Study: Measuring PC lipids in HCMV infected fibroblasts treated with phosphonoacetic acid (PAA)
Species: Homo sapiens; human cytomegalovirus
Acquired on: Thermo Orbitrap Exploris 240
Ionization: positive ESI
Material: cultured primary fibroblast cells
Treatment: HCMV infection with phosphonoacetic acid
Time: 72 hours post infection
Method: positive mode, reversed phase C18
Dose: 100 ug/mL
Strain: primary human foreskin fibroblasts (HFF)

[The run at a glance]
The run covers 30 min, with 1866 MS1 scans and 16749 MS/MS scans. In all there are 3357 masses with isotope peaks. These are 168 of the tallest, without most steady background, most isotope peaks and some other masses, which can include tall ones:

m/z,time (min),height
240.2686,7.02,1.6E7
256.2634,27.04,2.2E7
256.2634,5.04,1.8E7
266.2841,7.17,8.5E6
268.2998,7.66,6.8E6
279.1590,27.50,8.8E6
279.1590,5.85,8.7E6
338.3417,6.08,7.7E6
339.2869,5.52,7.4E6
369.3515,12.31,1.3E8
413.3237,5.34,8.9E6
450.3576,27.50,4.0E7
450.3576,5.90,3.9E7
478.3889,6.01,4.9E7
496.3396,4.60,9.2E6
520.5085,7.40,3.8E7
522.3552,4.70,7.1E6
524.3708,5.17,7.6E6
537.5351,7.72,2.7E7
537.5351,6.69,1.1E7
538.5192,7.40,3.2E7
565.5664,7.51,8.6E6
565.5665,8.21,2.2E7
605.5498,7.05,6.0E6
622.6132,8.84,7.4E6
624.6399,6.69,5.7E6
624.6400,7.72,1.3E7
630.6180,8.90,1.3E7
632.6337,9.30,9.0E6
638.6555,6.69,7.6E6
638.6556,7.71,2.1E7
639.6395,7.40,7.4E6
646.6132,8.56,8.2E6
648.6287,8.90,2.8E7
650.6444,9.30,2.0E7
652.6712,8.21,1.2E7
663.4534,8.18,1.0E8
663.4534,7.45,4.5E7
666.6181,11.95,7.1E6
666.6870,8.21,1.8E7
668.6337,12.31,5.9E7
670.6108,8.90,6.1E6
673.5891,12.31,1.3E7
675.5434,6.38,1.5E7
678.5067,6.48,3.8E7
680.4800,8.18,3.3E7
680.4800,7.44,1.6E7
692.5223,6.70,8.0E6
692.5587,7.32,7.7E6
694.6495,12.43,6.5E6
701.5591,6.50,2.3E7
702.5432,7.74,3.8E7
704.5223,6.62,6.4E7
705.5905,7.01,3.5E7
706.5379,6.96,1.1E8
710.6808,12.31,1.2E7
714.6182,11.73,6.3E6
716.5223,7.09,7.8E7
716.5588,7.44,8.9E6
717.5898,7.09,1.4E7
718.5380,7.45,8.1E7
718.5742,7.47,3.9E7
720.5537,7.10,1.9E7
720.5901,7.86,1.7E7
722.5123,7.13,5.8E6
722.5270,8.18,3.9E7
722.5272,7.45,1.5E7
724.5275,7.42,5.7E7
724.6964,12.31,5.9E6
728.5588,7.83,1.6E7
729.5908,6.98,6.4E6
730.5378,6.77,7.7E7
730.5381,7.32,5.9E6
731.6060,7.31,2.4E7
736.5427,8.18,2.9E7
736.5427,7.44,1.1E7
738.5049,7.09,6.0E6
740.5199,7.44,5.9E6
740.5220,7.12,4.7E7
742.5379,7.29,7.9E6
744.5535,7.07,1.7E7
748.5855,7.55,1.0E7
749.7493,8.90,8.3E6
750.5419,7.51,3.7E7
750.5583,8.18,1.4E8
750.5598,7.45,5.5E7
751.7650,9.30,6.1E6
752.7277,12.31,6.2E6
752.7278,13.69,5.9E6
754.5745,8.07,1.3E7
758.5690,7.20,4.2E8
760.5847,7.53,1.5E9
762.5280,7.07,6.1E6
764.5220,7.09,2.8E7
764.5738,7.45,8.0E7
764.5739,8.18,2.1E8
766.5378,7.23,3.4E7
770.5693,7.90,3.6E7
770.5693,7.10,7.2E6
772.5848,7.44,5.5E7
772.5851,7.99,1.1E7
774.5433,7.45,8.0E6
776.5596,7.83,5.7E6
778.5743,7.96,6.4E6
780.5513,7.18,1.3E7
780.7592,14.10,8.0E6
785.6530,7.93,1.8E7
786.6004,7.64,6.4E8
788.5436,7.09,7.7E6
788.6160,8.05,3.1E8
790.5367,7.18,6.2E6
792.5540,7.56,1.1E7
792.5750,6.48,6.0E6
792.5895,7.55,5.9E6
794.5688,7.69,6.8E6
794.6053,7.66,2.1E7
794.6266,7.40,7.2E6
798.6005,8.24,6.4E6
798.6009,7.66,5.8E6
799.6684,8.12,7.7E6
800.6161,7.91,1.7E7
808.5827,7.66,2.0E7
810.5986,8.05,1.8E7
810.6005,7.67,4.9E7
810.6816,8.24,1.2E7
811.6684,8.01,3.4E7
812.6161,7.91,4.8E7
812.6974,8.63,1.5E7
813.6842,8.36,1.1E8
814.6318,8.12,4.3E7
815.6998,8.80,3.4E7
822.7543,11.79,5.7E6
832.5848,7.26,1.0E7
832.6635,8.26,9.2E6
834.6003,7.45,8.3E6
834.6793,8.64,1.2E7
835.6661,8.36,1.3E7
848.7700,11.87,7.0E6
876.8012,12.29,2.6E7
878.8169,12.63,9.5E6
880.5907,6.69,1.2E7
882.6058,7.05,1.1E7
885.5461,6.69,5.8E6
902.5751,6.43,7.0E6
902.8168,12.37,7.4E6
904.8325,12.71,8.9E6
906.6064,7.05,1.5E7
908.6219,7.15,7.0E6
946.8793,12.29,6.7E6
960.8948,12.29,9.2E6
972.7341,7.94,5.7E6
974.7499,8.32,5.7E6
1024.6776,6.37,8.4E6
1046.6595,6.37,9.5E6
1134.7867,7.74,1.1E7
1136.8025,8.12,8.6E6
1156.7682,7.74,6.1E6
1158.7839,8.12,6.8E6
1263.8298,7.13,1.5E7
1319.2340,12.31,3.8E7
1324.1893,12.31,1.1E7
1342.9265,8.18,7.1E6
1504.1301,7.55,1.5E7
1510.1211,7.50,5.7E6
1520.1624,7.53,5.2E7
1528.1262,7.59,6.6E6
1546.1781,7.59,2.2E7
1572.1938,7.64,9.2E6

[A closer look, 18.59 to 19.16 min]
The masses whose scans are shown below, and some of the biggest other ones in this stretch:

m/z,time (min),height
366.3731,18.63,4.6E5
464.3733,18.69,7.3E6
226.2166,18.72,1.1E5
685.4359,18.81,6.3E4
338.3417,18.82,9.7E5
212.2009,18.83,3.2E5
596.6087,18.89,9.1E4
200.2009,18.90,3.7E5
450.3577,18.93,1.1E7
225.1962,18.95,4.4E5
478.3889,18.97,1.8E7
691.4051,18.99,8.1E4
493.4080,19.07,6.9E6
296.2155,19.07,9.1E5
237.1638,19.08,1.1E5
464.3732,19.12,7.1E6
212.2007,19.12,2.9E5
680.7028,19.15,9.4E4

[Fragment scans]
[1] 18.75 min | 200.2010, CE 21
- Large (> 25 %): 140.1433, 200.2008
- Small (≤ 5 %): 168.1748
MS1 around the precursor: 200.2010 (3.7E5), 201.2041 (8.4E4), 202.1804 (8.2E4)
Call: Ion C12H26NO+, likely [M+H]+ of C12H25NO; structure open. (p = 0.98).
Peak formulas, by exact mass:
200.2008: precursor
140.1433: C9H18N+ (C3H8O lost)

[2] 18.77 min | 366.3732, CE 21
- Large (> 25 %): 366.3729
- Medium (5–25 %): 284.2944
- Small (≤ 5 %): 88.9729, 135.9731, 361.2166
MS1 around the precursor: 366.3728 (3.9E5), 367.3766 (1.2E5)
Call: Ion formula C24H48NO+; adduct and structure open. (p = 0.90).
Peak formulas, by exact mass:
366.3729: precursor
284.2944: C18H38NO+ (C6H10 lost)
Possible structures for C24H47NO [M+H]+ (probability):
N-cyclohexyloctadecanamide, CCCCCCCCCCCCCCCCCC(=O)NC1CCCCC1: 14%
N-(3-ethylcyclobutyl)octadecanamide, CCCCCCCCCCCCCCCCCC(=O)NC1CC(CC)C1: 3%
not listed: 83%

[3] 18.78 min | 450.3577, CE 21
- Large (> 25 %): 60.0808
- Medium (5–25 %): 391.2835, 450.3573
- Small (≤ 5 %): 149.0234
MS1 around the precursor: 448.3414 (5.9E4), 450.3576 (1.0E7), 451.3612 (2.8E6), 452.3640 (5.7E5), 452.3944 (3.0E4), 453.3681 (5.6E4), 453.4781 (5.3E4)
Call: Ion formula C27H48NO4+; adduct and structure open. (p = 0.97).
Peak formulas, by exact mass:
450.3573: precursor
391.2835: C24H39O4+ (C3H9N lost)
149.0234: C8H5O3+
60.0808: C3H10N+

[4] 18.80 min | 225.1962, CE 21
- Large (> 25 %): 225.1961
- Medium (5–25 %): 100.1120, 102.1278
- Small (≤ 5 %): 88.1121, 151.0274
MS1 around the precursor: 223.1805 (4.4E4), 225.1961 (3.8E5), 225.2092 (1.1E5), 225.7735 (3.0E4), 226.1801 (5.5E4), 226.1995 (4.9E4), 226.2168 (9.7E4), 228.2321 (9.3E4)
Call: C13H24N2O, seen as [M+H]+; assigned to Dicyclohexylurea, O=C(NC1CCCCC1)NC1CCCCC1. (p = 0.92). Likely class: Organic carbonic acids and derivatives.
Peak formulas, by exact mass:
225.1961: precursor
102.1278: C6H16N+
100.1120: C6H14N+ (piece *NC1CCCCC1)
88.1121: C5H14N+
Possible structures for C13H24N2O [M+H]+ (probability):
Dicyclohexylurea, O=C(NC1CCCCC1)NC1CCCCC1: 92%
not listed: 8%

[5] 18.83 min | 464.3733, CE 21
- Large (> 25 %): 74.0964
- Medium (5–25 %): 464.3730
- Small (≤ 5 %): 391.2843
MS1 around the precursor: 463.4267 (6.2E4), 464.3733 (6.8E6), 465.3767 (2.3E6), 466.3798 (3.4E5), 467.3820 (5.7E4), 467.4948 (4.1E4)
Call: Best ion formula, uncertain: C28H50NO4+. (p = 0.78).
Peak formulas, by exact mass:
464.3730: precursor
74.0964: C4H12N+

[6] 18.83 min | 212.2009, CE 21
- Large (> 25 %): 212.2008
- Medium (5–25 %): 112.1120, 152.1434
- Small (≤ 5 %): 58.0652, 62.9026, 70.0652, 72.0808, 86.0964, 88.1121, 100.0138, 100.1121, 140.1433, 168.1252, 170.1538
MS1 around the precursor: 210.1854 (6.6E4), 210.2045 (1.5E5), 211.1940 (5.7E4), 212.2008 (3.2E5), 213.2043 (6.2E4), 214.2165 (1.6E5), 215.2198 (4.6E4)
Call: Ion formula C13H26NO+; adduct and structure open. (p = 0.99).
Peak formulas, by exact mass:
212.2008: precursor
170.1538: C10H20NO+ (C3H6 lost)
152.1434: C10H18N+ (C3H8O lost)
140.1433: C9H18N+ (C4H8O lost)
112.1120: C7H14N+
100.1121: C6H14N+
88.1121: C5H14N+
86.0964: C5H12N+
72.0808: C4H10N+
70.0652: C4H8N+
58.0652: C3H8N+

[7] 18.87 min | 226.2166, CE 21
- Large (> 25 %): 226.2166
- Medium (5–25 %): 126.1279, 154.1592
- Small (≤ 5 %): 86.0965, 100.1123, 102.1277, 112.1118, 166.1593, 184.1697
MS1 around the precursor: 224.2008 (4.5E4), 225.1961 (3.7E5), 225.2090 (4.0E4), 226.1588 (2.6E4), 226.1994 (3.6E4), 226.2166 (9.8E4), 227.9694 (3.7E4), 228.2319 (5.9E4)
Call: Best ion formula, uncertain: C14H28NO+. (p = 0.84).
Peak formulas, by exact mass:
226.2166: precursor
184.1697: C11H22NO+ (C3H6 lost)
166.1593: C11H20N+ (C3H8O lost)
154.1592: C10H20N+ (C4H8O lost)
126.1279: C8H16N+
112.1118: C7H14N+
102.1277: C6H16N+
100.1123: C6H14N+
86.0965: C5H12N+

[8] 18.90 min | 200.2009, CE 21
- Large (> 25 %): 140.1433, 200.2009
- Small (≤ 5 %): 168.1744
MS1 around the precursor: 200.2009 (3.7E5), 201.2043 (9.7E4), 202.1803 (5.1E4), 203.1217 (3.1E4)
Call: Ion C12H26NO+, likely [M+H]+ of C12H25NO; structure open. (p = 0.88).
Peak formulas, by exact mass:
200.2009: precursor
140.1433: C9H18N+ (C3H8O lost)

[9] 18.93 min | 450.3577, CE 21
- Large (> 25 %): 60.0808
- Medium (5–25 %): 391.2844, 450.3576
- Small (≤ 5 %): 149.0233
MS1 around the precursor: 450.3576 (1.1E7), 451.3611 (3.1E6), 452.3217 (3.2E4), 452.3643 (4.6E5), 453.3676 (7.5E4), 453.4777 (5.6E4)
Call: Ion formula C27H48NO4+; adduct and structure open. (p = 0.97).
Peak formulas, by exact mass:
450.3576: precursor
391.2844: C24H39O4+ (C3H9N lost)
60.0808: C3H10N+

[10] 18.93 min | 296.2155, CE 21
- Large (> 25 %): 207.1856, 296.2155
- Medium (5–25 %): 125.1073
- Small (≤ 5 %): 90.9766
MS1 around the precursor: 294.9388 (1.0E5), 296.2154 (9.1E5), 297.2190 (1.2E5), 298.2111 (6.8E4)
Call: Formula C16H29N3S ([M+H]+), rings plus double bonds: 4. No structure assigned.
Peak formulas, by exact mass:
296.2155: precursor
207.1856: C13H23N2+ (C3H7NS lost)
125.1073: C7H13N2+

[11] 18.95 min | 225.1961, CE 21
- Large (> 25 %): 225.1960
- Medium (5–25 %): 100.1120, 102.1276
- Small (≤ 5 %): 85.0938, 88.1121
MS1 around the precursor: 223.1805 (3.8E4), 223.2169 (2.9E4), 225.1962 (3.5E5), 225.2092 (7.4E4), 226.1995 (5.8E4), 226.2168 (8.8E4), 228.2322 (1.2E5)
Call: C13H24N2O, seen as [M+H]+; assigned to Dicyclohexylurea, O=C(NC1CCCCC1)NC1CCCCC1. (p = 0.92). Likely class: Organic carbonic acids and derivatives.
Peak formulas, by exact mass:
225.1960: precursor
102.1276: C6H16N+
100.1120: C6H14N+ (piece *NC1CCCCC1)
88.1121: C5H14N+
Possible structures for C13H24N2O [M+H]+ (probability):
Dicyclohexylurea, O=C(NC1CCCCC1)NC1CCCCC1: 92%
not listed: 8%

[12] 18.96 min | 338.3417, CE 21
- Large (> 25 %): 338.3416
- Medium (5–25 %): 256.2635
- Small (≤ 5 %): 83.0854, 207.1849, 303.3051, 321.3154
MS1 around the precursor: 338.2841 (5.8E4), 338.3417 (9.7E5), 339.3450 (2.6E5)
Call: Ion formula C22H44NO+; adduct and structure open. (p = 0.98).
Peak formulas, by exact mass:
338.3416: precursor
321.3154: C22H41O+ (NH3 lost)
303.3051: C22H39+ (H2O + NH3 lost)
256.2635: C16H34NO+ (C6H10 lost)
83.0854: C6H11+
Possible structures for C22H43NO [M+H]+ (probability):
N-cyclohexylhexadecanamide, CCCCCCCCCCCCCCCC(=O)NC1CCCCC1: 22%
not listed: 78%

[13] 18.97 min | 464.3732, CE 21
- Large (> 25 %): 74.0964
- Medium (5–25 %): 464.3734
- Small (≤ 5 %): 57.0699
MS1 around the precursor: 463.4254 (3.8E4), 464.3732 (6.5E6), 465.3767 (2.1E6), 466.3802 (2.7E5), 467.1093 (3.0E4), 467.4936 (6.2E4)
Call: Best ion formula, uncertain: C28H50NO4+. (p = 0.78).
Peak formulas, by exact mass:
464.3734: precursor
74.0964: C4H12N+

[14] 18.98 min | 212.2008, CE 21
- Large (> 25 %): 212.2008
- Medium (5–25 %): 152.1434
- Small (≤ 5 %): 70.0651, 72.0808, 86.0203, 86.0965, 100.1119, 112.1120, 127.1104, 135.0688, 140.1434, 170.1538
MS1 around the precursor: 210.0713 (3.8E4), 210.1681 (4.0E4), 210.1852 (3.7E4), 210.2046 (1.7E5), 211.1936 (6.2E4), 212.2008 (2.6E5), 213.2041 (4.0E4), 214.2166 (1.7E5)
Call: Ion formula C13H26NO+; adduct and structure open. (p = 0.99).
Peak formulas, by exact mass:
212.2008: precursor
170.1538: C10H20NO+ (C3H6 lost)
152.1434: C10H18N+ (C3H8O lost)
140.1434: C9H18N+ (C4H8O lost)
112.1120: C7H14N+
100.1119: C6H14N+
86.0965: C5H12N+
72.0808: C4H10N+
70.0651: C4H8N+

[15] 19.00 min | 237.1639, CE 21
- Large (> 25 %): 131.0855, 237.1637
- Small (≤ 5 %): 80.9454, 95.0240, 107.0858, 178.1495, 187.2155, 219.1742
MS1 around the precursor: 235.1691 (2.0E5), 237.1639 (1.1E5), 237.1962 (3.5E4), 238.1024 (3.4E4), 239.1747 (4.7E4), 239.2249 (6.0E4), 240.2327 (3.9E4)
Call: Ion formula C18H21+; adduct and structure open. (p = 0.98).
Peak formulas, by exact mass:
237.1637: precursor
131.0855: C10H11+
107.0858: C8H11+

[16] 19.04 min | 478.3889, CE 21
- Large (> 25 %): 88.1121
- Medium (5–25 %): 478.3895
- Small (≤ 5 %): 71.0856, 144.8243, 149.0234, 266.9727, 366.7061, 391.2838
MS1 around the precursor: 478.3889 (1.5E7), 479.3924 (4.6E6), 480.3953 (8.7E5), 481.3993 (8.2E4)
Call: Best ion formula, uncertain: C29H52NO4+. (p = 0.78).
Peak formulas, by exact mass:
478.3895: precursor
88.1121: C5H14N+

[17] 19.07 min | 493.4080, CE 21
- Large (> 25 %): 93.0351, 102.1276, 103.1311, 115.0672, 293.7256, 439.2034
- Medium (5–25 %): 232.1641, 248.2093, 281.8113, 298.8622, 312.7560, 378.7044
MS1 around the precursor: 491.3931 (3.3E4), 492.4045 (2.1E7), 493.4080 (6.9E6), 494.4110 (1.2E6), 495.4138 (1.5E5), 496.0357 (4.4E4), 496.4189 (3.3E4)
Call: Best ion formula, uncertain: C30H54NO4+. What was isolated is the M+1 isotope of that ion.

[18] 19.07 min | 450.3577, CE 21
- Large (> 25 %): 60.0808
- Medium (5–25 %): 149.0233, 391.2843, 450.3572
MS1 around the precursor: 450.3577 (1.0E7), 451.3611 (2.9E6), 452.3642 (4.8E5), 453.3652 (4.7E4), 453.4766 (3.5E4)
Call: Ion formula C27H48NO4+; adduct and structure open. (p = 0.97).
Peak formulas, by exact mass:
450.3572: precursor
391.2843: C24H39O4+ (C3H9N lost)
149.0233: C8H5O3+
60.0808: C3H10N+

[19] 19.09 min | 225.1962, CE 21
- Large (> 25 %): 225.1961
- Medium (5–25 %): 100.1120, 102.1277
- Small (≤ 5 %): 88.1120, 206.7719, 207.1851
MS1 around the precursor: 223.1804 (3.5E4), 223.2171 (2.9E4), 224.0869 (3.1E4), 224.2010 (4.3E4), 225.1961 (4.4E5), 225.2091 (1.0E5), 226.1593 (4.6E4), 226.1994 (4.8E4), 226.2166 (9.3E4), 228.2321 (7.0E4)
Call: C13H24N2O, seen as [M+H]+; assigned to Dicyclohexylurea, O=C(NC1CCCCC1)NC1CCCCC1. (p = 0.92). Likely class: Organic carbonic acids and derivatives.
Peak formulas, by exact mass:
225.1961: precursor
207.1851: C13H23N2+ (H2O lost)
102.1277: C6H16N+
100.1120: C6H14N+ (piece *NC1CCCCC1)
88.1120: C5H14N+
Possible structures for C13H24N2O [M+H]+ (probability):
Dicyclohexylurea, O=C(NC1CCCCC1)NC1CCCCC1: 92%
not listed: 8%

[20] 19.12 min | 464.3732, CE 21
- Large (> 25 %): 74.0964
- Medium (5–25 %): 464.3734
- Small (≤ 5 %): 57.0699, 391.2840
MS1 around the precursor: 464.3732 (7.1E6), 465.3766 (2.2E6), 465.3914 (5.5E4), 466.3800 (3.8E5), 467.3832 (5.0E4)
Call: Best ion formula, uncertain: C28H50NO4+. (p = 0.78).
Peak formulas, by exact mass:
464.3734: precursor
74.0964: C4H12N+

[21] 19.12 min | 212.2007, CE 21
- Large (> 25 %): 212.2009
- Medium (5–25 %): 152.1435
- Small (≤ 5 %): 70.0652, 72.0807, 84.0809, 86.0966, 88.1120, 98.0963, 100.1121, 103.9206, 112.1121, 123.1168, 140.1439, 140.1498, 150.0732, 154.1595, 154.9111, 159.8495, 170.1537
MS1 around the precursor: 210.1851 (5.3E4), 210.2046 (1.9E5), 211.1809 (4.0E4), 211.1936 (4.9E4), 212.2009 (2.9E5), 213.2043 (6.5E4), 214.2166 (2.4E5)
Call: Ion formula C13H26NO+; adduct and structure open. (p = 0.99).
Peak formulas, by exact mass:
212.2009: precursor
170.1537: C10H20NO+ (C3H6 lost)
154.1595: C10H20N+ (C3H6O lost)
152.1435: C10H18N+ (C3H8O lost)
140.1439: C9H18N+ (C4H8O lost)
123.1168: C9H15+ (C4H11NO lost)
112.1121: C7H14N+
100.1121: C6H14N+
98.0963: C6H12N+
88.1120: C5H14N+
86.0966: C5H12N+
84.0809: C5H10N+
72.0807: C4H10N+
70.0652: C4H8N+

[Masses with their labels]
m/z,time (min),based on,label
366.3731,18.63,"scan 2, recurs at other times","C24H48NO+ (perhaps background, or a peak's tail)"
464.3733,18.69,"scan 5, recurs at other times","tentatively C28H50NO4+ (perhaps background, or a peak's tail)"
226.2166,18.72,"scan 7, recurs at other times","tentatively C14H28NO+ (perhaps background, or a peak's tail)"
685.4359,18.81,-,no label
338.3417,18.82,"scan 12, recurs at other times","C22H44NO+ (perhaps background, or a peak's tail)"
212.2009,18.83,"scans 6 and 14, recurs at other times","C13H26NO+ (perhaps background, or a peak's tail)"
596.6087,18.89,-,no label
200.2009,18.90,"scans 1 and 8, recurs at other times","probably C12H25NO [M+H]+ (perhaps background, or a peak's tail)"
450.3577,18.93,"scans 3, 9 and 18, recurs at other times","C27H48NO4+ (perhaps background, or a peak's tail)"
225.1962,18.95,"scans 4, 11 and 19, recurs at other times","Dicyclohexylurea, C13H24N2O [M+H]+, usually a lab contaminant (perhaps background, or a peak's tail)"
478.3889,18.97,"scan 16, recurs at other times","tentatively C29H52NO4+ (perhaps background, or a peak's tail)"
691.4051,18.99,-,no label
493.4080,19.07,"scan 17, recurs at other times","perhaps an isotope peak of C30H54NO4+ (perhaps background, or a peak's tail)"
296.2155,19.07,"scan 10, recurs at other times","probably C16H29N3S [M+H]+ (perhaps background, or a peak's tail)"
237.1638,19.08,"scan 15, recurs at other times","C18H21+ (perhaps background, or a peak's tail)"
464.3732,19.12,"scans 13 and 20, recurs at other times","tentatively C28H50NO4+ (perhaps background, or a peak's tail)"
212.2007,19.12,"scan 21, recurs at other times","C13H26NO+ (perhaps background, or a peak's tail)"
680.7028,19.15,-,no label